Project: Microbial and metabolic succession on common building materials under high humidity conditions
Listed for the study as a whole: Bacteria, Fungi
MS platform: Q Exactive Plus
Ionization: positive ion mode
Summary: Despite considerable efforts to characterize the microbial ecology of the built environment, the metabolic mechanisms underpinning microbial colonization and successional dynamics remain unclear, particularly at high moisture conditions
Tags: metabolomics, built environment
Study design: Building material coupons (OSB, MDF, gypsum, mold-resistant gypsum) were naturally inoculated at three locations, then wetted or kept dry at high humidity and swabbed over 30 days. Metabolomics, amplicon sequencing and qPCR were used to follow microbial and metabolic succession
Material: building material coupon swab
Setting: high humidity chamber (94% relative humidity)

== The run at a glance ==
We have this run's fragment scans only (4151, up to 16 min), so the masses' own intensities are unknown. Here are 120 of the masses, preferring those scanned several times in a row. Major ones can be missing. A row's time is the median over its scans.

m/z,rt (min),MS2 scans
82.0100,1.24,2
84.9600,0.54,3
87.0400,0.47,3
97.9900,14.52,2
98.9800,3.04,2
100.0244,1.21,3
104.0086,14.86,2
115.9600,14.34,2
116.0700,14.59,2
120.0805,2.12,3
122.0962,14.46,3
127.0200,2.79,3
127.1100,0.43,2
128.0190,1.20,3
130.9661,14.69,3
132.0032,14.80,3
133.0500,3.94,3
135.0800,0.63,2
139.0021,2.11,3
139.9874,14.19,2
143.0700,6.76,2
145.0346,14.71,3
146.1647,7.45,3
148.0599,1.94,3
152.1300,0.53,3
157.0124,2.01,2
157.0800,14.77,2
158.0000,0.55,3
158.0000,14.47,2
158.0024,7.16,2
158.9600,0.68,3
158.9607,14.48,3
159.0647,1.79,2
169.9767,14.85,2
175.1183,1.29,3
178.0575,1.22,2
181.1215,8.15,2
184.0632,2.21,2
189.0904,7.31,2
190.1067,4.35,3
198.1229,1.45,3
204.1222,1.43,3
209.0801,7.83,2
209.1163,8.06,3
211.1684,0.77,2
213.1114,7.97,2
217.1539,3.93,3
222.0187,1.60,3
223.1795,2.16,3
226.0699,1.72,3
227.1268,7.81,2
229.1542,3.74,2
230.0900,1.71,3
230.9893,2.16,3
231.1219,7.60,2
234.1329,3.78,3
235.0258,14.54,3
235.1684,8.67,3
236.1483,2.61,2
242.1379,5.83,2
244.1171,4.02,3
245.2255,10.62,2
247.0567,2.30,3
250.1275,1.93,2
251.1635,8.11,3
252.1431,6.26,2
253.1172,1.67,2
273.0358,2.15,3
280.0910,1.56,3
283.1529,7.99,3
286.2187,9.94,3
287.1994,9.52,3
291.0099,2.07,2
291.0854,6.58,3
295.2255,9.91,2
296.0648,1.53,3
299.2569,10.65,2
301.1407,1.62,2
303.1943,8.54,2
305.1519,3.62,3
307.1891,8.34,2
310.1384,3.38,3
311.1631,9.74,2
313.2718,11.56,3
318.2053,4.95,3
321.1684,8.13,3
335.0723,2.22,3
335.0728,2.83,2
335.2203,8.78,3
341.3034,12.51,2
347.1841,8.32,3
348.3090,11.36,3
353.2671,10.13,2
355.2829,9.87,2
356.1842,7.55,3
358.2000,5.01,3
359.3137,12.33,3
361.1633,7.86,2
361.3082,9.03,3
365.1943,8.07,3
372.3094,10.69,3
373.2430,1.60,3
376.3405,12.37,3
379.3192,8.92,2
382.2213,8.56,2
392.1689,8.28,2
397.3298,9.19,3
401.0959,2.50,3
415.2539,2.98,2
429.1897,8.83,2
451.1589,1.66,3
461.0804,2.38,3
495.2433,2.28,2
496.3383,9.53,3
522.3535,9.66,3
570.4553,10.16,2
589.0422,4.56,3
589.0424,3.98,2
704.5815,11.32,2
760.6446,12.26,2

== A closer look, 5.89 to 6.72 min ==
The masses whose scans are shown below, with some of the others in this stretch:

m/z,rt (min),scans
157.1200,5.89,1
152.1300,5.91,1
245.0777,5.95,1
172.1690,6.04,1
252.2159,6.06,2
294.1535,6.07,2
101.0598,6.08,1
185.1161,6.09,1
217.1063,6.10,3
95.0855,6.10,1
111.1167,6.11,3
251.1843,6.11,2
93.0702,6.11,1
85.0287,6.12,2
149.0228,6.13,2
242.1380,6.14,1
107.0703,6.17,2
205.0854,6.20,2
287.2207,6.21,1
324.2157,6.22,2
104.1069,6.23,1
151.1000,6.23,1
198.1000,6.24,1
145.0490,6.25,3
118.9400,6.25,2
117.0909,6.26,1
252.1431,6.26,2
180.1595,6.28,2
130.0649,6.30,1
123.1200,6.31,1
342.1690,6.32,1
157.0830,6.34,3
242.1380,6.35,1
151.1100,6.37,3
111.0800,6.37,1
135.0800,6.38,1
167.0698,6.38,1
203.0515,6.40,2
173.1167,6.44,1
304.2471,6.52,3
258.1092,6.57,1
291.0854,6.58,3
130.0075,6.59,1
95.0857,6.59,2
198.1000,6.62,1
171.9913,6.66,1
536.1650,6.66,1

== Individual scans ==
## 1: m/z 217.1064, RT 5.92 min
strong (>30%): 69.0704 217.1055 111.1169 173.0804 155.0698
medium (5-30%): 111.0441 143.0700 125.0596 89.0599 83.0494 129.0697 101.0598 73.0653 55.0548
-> The ion is C10H17O5+.
Fragment ions: m/z 55.0548 C4H7+; m/z 69.0704 C5H9+; m/z 73.0653 C4H9O+; m/z 83.0494 C5H7O+; m/z 89.0599 C4H9O2+; m/z 101.0598 C5H9O2+; m/z 111.0441 C6H7O2+; m/z 111.1169 C8H15+; m/z 125.0596 C7H9O2+ (C3H8O3 lost); m/z 143.0700 C7H11O3+ (C3H6O2 lost); m/z 155.0698 C8H11O3+ (C2H6O2 lost); m/z 173.0804 C8H13O4+ (C2H4O lost); m/z 217.1055 precursor

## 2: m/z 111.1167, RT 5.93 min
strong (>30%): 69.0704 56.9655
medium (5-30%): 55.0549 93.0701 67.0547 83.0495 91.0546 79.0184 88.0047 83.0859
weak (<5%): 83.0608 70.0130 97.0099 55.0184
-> The ion is C8H15+.
Fragment ions: m/z 55.0549 C4H7+ (C4H8 lost); m/z 67.0547 C5H7+ (C3H8 lost); m/z 69.0704 C5H9+ (C3H6 lost); m/z 83.0859 C6H11+ (C2H4 lost)

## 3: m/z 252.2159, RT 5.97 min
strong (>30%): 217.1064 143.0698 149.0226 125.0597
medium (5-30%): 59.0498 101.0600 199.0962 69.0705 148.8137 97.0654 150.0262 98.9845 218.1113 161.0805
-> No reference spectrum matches. No formula scored well.

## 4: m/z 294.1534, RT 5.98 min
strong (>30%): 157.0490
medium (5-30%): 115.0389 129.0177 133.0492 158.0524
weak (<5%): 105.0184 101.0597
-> [M+NH4]+ of C12H20O7, probably Triethyl citrate, CCOC(=O)CC(O)(CC(=O)OCC)C(=O)OCC.
Possible structures for C12H20O7 [M+NH4]+ (probability): Triethyl citrate, CCOC(=O)CC(O)(CC(=O)OCC)C(=O)OCC 0.88; not listed 0.12
Fragment ions: m/z 115.0389 C5H7O3+; m/z 129.0177 C5H5O4+; m/z 133.0492 C5H9O4+; m/z 157.0490 C7H9O4+

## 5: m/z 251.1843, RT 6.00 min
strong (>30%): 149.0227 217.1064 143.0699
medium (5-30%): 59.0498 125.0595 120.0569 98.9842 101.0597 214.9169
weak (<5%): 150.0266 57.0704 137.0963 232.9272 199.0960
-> Tentative composition C12H27O5+. The call may need more than this one scan. Much of the strong signal is not assigned to this ion.

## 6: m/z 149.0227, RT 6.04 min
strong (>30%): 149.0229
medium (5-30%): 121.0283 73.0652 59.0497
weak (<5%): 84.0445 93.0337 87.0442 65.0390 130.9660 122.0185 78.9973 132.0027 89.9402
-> The ion is C8H5O3+. A better scan would help confirm this.

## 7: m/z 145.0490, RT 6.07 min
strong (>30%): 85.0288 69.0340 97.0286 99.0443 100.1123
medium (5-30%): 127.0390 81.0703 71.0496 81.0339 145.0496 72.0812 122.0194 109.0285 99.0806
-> The ion is C6H9O4+.
Fragment ions: m/z 69.0340 C4H5O+ (C2H4O3 lost); m/z 71.0496 C4H7O+ (C2H2O3 lost); m/z 81.0339 C5H5O+ (CH2O2 + H2O lost); m/z 85.0288 C4H5O2+ (C2H4O2 lost); m/z 97.0286 C5H5O2+ (CH4O2 lost); m/z 99.0443 C5H7O2+ (CH2O2 lost); m/z 109.0285 C6H5O2+ (2 H2O lost); m/z 127.0390 C6H7O3+ (H2O lost); m/z 145.0496 precursor

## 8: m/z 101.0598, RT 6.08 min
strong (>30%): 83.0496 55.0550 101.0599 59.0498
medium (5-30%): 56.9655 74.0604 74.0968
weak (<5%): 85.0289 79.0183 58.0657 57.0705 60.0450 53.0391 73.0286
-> Likely formula C5H8O2 ([M+H]+, ion C5H9O2+).
Possible structures for C5H8O2 [M+H]+ (probability): Acetylacetone, CC(=O)CC(C)=O 0.19; 4-Oxopentanal, CC(=O)CCC=O 0.10; Glutaraldehyde, O=CCCCC=O 0.09; not listed 0.62
Fragment ions: m/z 55.0550 C4H7+ (CH2O2 lost); m/z 57.0705 C4H9+ (CO2 lost); m/z 59.0498 C3H7O+ (C2H2O lost); m/z 83.0496 C5H7O+ (H2O lost); m/z 85.0289 C4H5O2+ (CH4 lost); m/z 101.0599 precursor

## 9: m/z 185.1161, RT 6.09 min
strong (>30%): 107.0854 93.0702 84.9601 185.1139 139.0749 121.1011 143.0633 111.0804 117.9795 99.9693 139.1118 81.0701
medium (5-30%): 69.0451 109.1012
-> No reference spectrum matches. No formula scored well. Precursor loses CH2O2 to 139.1118, C2H6O to 139.0749, CH2O2 + H2O to 121.1011. Fragments with one fitting formula: 139.1118 C9H15O+, 121.1011 C9H13+, 111.0804 C7H11O+, 109.1012 C8H13+, 107.0854 C8H11+, 93.0702 C7H9+, 81.0701 C6H9+.

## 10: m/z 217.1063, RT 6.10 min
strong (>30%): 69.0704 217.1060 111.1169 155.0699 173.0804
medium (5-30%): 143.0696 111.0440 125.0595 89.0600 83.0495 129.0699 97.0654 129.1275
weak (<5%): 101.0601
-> The ion is C10H17O5+.
Fragment ions: m/z 69.0704 C5H9+; m/z 83.0495 C5H7O+; m/z 89.0600 C4H9O2+; m/z 97.0654 C6H9O+; m/z 111.0440 C6H7O2+; m/z 111.1169 C8H15+; m/z 125.0595 C7H9O2+ (C3H8O3 lost); m/z 129.1275 C8H17O+ (C2O4 lost); m/z 143.0696 C7H11O3+ (C3H6O2 lost); m/z 155.0699 C8H11O3+ (C2H6O2 lost); m/z 173.0804 C8H13O4+ (C2H4O lost); m/z 217.1060 precursor

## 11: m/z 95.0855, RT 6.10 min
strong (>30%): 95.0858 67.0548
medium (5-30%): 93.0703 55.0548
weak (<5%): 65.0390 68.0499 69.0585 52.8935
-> The ion is C7H11+.
Fragment ions: m/z 55.0548 C4H7+ (C3H4 lost); m/z 65.0390 C5H5+ (C2H6 lost); m/z 67.0548 C5H7+ (C2H4 lost); m/z 95.0858 precursor

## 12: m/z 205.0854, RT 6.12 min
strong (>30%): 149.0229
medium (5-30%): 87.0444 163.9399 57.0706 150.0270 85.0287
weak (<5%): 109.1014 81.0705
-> [M+H-H2O]+ of C12H14O4; best candidate, uncertain: Monobutyl phthalate, CCCCOC(=O)c1ccccc1C(=O)O.
Possible structures for C12H14O4 [M+H-H2O]+ (probability): Monobutyl phthalate, CCCCOC(=O)c1ccccc1C(=O)O 0.65; not listed 0.35
Fragment ions: m/z 57.0706 C4H9+; m/z 85.0287 C4H5O2+; m/z 87.0444 C4H7O2+; m/z 149.0229 C8H5O3+ (C4H8 lost)

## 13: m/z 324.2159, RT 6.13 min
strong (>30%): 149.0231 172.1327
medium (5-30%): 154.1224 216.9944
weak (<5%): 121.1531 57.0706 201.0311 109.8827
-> The ion is C18H30NO4+.
Fragment ions: m/z 57.0706 C4H9+; m/z 149.0231 C8H5O3+; m/z 154.1224 C9H16NO+; m/z 172.1327 C9H18NO2+

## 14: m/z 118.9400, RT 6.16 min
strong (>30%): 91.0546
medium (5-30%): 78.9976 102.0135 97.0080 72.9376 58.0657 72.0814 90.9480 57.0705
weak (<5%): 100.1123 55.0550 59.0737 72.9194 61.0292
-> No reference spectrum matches. No formula scored well.

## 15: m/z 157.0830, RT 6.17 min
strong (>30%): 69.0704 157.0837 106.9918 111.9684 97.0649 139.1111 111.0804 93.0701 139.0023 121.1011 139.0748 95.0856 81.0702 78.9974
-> Tentative composition C6H14NaO3+. The call may need more than this one scan. Much of the strong signal is not assigned to this ion.

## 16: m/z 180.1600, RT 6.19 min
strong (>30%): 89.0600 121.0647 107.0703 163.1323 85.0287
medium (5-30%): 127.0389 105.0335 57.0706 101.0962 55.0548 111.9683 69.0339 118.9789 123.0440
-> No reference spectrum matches. No formula scored well. Fragments with one fitting formula: 163.1323 C8H19O3+, 107.0703 C4H11O3+.

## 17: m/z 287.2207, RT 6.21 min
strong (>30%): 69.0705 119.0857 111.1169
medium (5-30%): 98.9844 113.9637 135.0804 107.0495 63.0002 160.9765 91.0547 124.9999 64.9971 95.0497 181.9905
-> [M+H]+ of C16H30O4, probably 2,2,4-Trimethyl-1,3-pentadienol diisobutyrate, CC(C)C(=O)OCC(C)(C)C(OC(=O)C(C)C)C(C)C.
Possible structures for C16H30O4 [M+H]+ (probability): 2,2,4-Trimethyl-1,3-pentadienol diisobutyrate, CC(C)C(=O)OCC(C)(C)C(OC(=O)C(C)C)C(C)C 0.79; not listed 0.21
Fragment ions: m/z 69.0705 C5H9+; m/z 91.0547 C7H7+; m/z 95.0497 C6H7O+; m/z 107.0495 C7H7O+; m/z 111.1169 C8H15+; m/z 119.0857 C9H11+; m/z 135.0804 C9H11O+

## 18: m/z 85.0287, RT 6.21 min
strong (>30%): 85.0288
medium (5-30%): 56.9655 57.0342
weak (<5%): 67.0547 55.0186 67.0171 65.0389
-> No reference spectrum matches. No formula scored well. Precursor loses CO to 57.0342. Fragments with one fitting formula: 57.0342 C3H5O+.

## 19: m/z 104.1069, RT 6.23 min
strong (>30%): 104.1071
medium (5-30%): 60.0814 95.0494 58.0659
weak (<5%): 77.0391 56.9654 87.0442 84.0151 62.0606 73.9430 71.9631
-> [M]+ of C5H14NO, probably Choline, C[N+](C)(C)CCO. Class: Organonitrogen compounds.
Possible structures for C5H14NO [M]+ (probability): Choline, C[N+](C)(C)CCO 0.73; not listed 0.27
Fragment ions: m/z 58.0659 C3H8N+ dimethyliminium; m/z 60.0814 C3H10N+ protonated trimethylamine; m/z 62.0606 C2H8NO+ (C3H6 lost); m/z 104.1071 precursor

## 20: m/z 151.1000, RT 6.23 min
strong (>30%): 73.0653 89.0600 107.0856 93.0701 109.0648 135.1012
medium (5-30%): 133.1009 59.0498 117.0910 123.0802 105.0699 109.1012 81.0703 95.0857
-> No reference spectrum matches. No formula scored well. Fragments with one fitting formula: 123.0802 C8H11O+, 109.1012 C8H13+, 109.0648 C7H9O+, 107.0856 C8H11+, 105.0699 C8H9+, 95.0857 C7H11+, 93.0701 C7H9+, 81.0703 C6H9+.

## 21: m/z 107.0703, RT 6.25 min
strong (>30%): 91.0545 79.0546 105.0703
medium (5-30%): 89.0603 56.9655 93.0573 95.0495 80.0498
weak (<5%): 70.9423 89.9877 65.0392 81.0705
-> The ion is C4H11O3+. A better scan would help confirm this. Much of the strong signal is not assigned to this ion.

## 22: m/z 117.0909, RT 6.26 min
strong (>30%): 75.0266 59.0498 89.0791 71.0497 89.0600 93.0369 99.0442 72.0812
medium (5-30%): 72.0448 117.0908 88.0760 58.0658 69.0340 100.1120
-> The ion is C6H13O2+. Much of the strong signal is not assigned to this ion.

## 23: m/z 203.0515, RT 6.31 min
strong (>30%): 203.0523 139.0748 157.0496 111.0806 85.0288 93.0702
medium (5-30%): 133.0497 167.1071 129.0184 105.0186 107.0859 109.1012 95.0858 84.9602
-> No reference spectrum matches. No formula scored well. Fragments with one fitting formula: 105.0186 C3H5O4+.

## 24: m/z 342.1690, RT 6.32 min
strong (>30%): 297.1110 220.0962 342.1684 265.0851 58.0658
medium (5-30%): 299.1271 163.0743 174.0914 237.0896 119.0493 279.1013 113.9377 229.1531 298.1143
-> The ion is C20H24NO4+.
Fragment ions: m/z 58.0658 C3H8N+; m/z 119.0493 C8H7O+; m/z 163.0743 C10H11O2+; m/z 174.0914 C11H12NO+; m/z 220.0962 C12H14NO3+; m/z 265.0851 C17H13O3+; m/z 279.1013 C18H15O3+; m/z 297.1110 C18H17O4+ (C2H7N lost); m/z 299.1271 C18H19O4+ (C2H5N lost); m/z 342.1684 precursor

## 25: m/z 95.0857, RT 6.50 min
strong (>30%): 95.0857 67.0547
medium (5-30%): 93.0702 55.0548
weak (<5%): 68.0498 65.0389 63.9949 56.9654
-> The ion is C7H11+.
Fragment ions: m/z 55.0548 C4H7+ (C3H4 lost); m/z 65.0389 C5H5+ (C2H6 lost); m/z 67.0547 C5H7+ (C2H4 lost); m/z 95.0857 precursor

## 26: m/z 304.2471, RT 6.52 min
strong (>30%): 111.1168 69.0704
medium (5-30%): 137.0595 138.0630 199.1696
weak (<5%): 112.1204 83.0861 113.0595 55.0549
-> The ion is C16H34NO4+. Class: Carboxylic acids and derivatives.
Fragment ions: m/z 69.0704 C5H9+; m/z 111.1168 C8H15+; m/z 137.0595 C8H9O2+; m/z 199.1696 C12H23O2+

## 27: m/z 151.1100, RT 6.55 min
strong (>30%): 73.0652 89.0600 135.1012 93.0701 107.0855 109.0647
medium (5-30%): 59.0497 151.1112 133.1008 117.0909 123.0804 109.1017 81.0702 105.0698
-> The ion is C10H15O+.
Fragment ions: m/z 59.0497 C3H7O+ (C7H8 lost); m/z 73.0652 C4H9O+ (C6H6 lost); m/z 81.0702 C6H9+ (C4H6O lost); m/z 93.0701 C7H9+ (C3H6O lost); m/z 105.0698 C8H9+ (C2H6O lost); m/z 107.0855 C8H11+ (C2H4O lost); m/z 109.0647 C7H9O+ (C3H6 lost); m/z 109.1017 C8H13+ (C2H2O lost); m/z 123.0804 C8H11O+ (C2H4 lost); m/z 133.1008 C10H13+ (H2O lost); m/z 151.1112 precursor

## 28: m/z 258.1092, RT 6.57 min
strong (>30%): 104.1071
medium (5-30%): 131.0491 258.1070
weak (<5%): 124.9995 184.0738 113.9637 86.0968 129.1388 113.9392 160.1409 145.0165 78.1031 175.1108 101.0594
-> The ion is C8H21NO6P+.
Fragment ions: m/z 104.1071 C5H14NO+; m/z 124.9995 C2H6O4P+; m/z 184.0738 C5H15NO4P+ (C3H6O2 lost); m/z 258.1070 precursor

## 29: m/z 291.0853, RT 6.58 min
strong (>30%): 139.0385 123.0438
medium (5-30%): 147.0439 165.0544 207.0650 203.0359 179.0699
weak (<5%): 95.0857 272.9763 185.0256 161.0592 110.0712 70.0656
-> [M+H]+ of epicatechin (C15H14O6); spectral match. C1(c2ccc(O)c(O)c2)Oc2cc(O)cc(O)c2CC1O The spectrum does not separate it from 3`,4,4`,5,7-Pentahydroxyflavan (Oc1cc(O)c2c(c1)OC(c1ccc(O)c(O)c1)CC2O).
Fragment ions: m/z 123.0438 C7H7O2+; m/z 139.0385 C7H7O3+; m/z 147.0439 C9H7O2+; m/z 161.0592 C10H9O2+; m/z 165.0544 C9H9O3+; m/z 179.0699 C10H11O3+; m/z 207.0650 C11H11O4+ (C4H4O2 lost)

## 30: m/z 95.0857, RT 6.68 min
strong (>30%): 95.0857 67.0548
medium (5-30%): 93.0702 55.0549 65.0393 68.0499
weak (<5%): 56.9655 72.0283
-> The ion is C7H11+.
Fragment ions: m/z 55.0549 C4H7+ (C3H4 lost); m/z 65.0393 C5H5+ (C2H6 lost); m/z 67.0548 C5H7+ (C2H4 lost); m/z 95.0857 precursor

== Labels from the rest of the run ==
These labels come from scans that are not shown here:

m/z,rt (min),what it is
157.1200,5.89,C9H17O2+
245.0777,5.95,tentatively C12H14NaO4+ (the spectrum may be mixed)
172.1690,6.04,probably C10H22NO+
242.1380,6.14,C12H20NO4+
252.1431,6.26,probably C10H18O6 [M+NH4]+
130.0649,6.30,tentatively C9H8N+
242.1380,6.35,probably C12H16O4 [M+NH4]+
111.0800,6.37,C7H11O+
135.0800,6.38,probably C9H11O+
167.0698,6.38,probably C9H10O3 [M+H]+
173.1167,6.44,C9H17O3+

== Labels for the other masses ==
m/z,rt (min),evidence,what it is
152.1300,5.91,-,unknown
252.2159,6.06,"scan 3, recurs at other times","unknown (perhaps background, or a peak's tail)"
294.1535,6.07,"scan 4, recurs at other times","likely Triethyl citrate, C12H20O7 [M+NH4]+, usually a lab contaminant (perhaps background, or a peak's tail)"
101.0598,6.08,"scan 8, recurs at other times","probably C5H8O2 [M+H]+ (perhaps background, or a peak's tail)"
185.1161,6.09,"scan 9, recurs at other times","unknown (perhaps background, or a peak's tail)"
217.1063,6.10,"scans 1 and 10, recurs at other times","C10H17O5+ (perhaps background, or a peak's tail)"
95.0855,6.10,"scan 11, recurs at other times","C7H11+ (perhaps background, or a peak's tail)"
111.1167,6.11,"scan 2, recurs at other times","C8H15+ (perhaps background, or a peak's tail)"
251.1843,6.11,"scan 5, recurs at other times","tentatively C12H27O5+ (the spectrum may be mixed) (perhaps background, or a peak's tail)"
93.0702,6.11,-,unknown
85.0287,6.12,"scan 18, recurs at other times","unknown (perhaps background, or a peak's tail)"
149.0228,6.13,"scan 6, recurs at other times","probably C8H5O3+ (perhaps background, or a peak's tail)"
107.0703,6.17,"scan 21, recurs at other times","probably C4H11O3+ (the spectrum may be mixed) (perhaps background, or a peak's tail)"
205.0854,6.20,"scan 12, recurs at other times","tentatively Monobutyl phthalate, C12H14O4 [M+H-H2O]+, usually a lab contaminant (perhaps background, or a peak's tail)"
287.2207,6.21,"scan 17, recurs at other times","likely 2,2,4-Trimethyl-1,3-pentadienol diisobutyrate, C16H30O4 [M+H]+, usually a lab contaminant (perhaps background, or a peak's tail)"
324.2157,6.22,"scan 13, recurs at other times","C18H30NO4+ (perhaps background, or a peak's tail)"
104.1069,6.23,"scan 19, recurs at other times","likely Choline, C5H14NO [M]+ (perhaps background, or a peak's tail)"
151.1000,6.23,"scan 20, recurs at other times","unknown (perhaps background, or a peak's tail)"
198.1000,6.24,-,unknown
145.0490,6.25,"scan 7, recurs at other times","C6H9O4+ (perhaps background, or a peak's tail)"
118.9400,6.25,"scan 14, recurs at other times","unknown (perhaps background, or a peak's tail)"
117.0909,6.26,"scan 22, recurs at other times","probably C6H13O2+ (the spectrum may be mixed) (perhaps background, or a peak's tail)"
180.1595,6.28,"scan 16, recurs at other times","unknown (perhaps background, or a peak's tail)"
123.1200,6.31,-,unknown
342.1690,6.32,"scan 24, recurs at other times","C20H24NO4+ (perhaps background, or a peak's tail)"
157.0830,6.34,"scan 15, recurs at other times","tentatively C6H14NaO3+ (the spectrum may be mixed) (perhaps background, or a peak's tail)"
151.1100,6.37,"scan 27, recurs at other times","C10H15O+ (perhaps background, or a peak's tail)"
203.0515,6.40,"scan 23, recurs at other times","unknown (perhaps background, or a peak's tail)"
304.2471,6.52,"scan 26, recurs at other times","C16H34NO4+ (perhaps background, or a peak's tail)"
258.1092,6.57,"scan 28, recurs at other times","C8H21NO6P+ (perhaps background, or a peak's tail)"
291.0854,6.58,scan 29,"putatively epicatechin or an isomer, C15H14O6 [M+H]+"
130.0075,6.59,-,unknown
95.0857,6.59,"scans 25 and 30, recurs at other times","C7H11+ (perhaps background, or a peak's tail)"
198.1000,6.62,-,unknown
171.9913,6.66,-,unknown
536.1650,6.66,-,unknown